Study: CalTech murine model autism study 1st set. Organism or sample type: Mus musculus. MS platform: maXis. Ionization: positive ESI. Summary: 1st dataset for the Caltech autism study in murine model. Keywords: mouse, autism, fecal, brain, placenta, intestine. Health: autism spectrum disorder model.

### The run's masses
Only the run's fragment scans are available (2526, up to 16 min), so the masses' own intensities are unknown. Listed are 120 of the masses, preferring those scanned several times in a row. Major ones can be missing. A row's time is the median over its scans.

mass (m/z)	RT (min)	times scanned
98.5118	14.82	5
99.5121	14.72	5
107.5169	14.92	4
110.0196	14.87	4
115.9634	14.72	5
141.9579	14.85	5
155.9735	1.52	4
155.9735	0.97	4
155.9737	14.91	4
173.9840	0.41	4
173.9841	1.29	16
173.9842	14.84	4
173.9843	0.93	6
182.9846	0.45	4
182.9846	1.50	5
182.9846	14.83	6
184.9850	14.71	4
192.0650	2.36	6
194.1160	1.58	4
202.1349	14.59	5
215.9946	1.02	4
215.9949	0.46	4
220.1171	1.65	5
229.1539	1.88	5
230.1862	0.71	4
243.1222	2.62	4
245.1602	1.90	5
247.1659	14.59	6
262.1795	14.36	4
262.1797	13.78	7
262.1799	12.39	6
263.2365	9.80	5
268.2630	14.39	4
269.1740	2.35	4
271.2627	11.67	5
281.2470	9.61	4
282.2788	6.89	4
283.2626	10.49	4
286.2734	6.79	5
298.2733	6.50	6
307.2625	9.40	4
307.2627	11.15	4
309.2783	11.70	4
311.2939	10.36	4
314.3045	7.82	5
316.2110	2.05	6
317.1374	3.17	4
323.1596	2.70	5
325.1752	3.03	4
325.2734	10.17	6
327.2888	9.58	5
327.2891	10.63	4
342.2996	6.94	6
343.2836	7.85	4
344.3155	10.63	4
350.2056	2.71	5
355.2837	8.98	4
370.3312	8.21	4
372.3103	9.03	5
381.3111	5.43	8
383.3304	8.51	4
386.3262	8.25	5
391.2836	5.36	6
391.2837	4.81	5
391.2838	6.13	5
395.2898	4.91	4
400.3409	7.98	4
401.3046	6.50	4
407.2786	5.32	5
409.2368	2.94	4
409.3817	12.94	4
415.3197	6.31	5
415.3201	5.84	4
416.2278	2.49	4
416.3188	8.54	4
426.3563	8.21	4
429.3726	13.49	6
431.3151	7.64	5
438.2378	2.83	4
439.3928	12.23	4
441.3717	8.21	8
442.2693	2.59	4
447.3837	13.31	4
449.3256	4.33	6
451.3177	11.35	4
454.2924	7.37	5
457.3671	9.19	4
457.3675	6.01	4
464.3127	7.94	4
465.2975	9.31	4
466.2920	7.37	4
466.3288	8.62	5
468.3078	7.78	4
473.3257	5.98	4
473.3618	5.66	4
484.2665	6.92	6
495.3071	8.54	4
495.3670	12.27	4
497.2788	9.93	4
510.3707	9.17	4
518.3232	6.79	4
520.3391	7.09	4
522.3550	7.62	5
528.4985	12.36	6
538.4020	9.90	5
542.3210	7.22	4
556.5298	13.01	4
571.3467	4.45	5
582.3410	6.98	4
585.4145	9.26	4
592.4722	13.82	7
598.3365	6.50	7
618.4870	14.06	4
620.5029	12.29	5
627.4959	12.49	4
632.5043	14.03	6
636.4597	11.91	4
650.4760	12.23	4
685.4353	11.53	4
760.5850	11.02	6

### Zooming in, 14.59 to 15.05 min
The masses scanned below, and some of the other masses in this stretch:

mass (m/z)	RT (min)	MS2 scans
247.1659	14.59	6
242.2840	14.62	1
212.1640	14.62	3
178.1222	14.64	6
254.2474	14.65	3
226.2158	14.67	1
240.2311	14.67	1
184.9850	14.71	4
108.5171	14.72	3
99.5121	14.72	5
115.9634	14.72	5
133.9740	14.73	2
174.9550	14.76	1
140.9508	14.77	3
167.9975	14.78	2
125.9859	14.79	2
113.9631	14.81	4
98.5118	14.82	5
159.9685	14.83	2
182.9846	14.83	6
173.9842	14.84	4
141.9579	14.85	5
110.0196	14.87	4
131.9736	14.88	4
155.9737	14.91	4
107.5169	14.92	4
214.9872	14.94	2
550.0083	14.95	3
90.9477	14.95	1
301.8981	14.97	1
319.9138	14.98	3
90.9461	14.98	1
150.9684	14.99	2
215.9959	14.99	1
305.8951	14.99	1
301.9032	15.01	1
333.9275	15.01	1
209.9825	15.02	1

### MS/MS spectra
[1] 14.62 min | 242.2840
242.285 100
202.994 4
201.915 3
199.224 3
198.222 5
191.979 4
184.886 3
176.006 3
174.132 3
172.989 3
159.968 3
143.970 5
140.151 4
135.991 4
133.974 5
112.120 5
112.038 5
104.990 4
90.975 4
Tentative composition C16H36N+.

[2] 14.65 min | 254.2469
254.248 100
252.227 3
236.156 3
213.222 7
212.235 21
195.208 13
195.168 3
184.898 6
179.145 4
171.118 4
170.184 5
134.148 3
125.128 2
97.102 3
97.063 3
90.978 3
Tentative composition C16H32NO+.

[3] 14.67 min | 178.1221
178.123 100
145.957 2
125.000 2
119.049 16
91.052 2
The ion is C11H16NO+.
Annotated peaks: 119.049: C8H7O+ (C3H9N lost); 178.123: precursor

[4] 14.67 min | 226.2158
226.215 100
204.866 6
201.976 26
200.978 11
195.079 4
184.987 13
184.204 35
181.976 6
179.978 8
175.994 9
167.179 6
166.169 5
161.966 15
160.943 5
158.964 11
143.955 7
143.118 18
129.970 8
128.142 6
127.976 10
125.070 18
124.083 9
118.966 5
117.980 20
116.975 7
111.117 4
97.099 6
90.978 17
Tentative composition C14H28NO+. This scan alone may not settle the call. Much of the strong signal is not assigned to this ion.

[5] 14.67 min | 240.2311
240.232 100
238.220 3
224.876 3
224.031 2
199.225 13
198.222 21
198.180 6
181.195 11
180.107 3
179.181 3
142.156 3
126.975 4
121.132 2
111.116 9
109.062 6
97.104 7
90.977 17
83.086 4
Tentative composition C15H30NO+.

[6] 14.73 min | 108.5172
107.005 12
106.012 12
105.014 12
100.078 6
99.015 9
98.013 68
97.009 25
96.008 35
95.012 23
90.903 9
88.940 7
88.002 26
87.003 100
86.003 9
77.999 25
No confident match or formula.

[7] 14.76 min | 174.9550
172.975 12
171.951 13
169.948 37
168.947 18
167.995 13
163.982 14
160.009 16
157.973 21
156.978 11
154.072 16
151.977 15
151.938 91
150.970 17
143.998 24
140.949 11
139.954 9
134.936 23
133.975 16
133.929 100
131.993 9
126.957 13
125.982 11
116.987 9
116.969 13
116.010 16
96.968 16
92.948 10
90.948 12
Reads as inorganic or metal-containing ion.

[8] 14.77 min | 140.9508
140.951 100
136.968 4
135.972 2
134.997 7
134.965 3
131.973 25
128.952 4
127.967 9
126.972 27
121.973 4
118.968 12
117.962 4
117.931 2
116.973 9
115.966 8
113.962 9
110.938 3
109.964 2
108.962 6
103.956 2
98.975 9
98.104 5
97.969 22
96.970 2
Reads as inorganic or metal-containing ion.

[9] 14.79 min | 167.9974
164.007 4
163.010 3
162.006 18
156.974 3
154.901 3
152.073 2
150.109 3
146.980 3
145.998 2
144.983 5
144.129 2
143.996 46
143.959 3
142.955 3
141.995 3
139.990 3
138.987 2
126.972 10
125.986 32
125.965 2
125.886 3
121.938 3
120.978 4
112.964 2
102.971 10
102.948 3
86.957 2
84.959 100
Reads as inorganic or metal-containing ion.

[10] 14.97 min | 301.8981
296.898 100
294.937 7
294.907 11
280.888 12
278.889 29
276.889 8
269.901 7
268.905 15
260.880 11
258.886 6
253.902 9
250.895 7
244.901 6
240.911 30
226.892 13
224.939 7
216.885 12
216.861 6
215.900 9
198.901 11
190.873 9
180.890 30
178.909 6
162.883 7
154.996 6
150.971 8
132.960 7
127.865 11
Reads as inorganic or metal-containing ion.

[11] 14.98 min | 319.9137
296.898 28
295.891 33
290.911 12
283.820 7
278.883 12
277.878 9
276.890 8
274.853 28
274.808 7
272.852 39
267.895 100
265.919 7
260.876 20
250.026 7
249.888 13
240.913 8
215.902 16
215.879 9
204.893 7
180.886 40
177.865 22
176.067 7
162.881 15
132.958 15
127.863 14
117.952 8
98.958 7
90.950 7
Reads as inorganic or metal-containing ion.

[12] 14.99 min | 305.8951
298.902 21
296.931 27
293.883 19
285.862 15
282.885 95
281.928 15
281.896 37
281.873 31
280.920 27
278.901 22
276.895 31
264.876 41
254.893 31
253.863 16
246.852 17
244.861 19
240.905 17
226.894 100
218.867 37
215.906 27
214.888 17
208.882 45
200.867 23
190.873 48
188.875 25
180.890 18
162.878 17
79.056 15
Reads as inorganic or metal-containing ion.

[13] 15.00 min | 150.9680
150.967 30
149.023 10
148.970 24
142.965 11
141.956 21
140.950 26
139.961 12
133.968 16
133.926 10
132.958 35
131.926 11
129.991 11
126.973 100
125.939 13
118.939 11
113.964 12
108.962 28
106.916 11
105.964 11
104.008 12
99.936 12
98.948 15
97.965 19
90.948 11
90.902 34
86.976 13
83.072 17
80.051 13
Reads as inorganic or metal-containing ion.

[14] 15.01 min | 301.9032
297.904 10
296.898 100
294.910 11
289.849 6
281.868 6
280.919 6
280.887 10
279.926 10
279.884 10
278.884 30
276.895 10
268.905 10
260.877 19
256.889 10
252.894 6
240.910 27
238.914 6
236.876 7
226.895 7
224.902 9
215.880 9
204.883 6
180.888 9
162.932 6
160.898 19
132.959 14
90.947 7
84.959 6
Reads as inorganic or metal-containing ion.

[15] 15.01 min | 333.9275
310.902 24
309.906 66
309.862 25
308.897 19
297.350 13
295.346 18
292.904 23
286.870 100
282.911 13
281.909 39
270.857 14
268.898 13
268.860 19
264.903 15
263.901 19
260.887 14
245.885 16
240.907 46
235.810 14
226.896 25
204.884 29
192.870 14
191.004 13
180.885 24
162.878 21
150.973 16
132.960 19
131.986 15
Reads as inorganic or metal-containing ion.

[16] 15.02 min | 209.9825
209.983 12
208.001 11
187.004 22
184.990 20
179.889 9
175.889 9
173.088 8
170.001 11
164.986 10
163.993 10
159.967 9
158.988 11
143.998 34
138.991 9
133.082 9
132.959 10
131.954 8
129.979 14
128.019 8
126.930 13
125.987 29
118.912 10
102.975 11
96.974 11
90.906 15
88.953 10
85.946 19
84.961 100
Reads as inorganic or metal-containing ion.

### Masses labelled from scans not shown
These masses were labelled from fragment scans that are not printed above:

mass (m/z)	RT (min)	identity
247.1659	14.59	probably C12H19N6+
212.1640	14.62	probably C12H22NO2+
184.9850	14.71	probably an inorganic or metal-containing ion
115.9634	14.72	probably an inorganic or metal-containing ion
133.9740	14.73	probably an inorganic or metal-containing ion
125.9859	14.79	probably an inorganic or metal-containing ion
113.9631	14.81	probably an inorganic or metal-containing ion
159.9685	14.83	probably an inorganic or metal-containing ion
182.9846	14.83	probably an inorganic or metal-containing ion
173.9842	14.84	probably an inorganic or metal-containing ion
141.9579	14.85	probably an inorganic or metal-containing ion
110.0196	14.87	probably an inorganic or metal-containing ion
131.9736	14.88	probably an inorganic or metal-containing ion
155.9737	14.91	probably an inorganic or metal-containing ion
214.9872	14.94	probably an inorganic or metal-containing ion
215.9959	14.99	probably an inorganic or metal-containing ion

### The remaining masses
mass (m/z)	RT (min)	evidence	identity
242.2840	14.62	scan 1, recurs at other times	tentatively C16H36N+ (perhaps background, or a peak's tail)
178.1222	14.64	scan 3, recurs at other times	C11H16NO+ (perhaps background, or a peak's tail)
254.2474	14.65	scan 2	tentatively C16H32NO+
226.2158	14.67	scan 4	tentatively C14H28NO+ (the spectrum may be mixed)
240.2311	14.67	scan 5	tentatively C15H30NO+
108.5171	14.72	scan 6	unassigned
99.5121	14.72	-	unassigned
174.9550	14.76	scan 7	probably an inorganic or metal-containing ion
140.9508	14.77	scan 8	probably an inorganic or metal-containing ion
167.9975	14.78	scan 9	probably an inorganic or metal-containing ion
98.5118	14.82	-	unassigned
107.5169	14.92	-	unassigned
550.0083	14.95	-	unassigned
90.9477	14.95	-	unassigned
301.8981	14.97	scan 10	probably an inorganic or metal-containing ion
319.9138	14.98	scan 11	probably an inorganic or metal-containing ion
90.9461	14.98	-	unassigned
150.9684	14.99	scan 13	probably an inorganic or metal-containing ion
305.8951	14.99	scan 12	probably an inorganic or metal-containing ion
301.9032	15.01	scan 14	probably an inorganic or metal-containing ion
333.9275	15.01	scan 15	probably an inorganic or metal-containing ion
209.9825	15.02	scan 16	probably an inorganic or metal-containing ion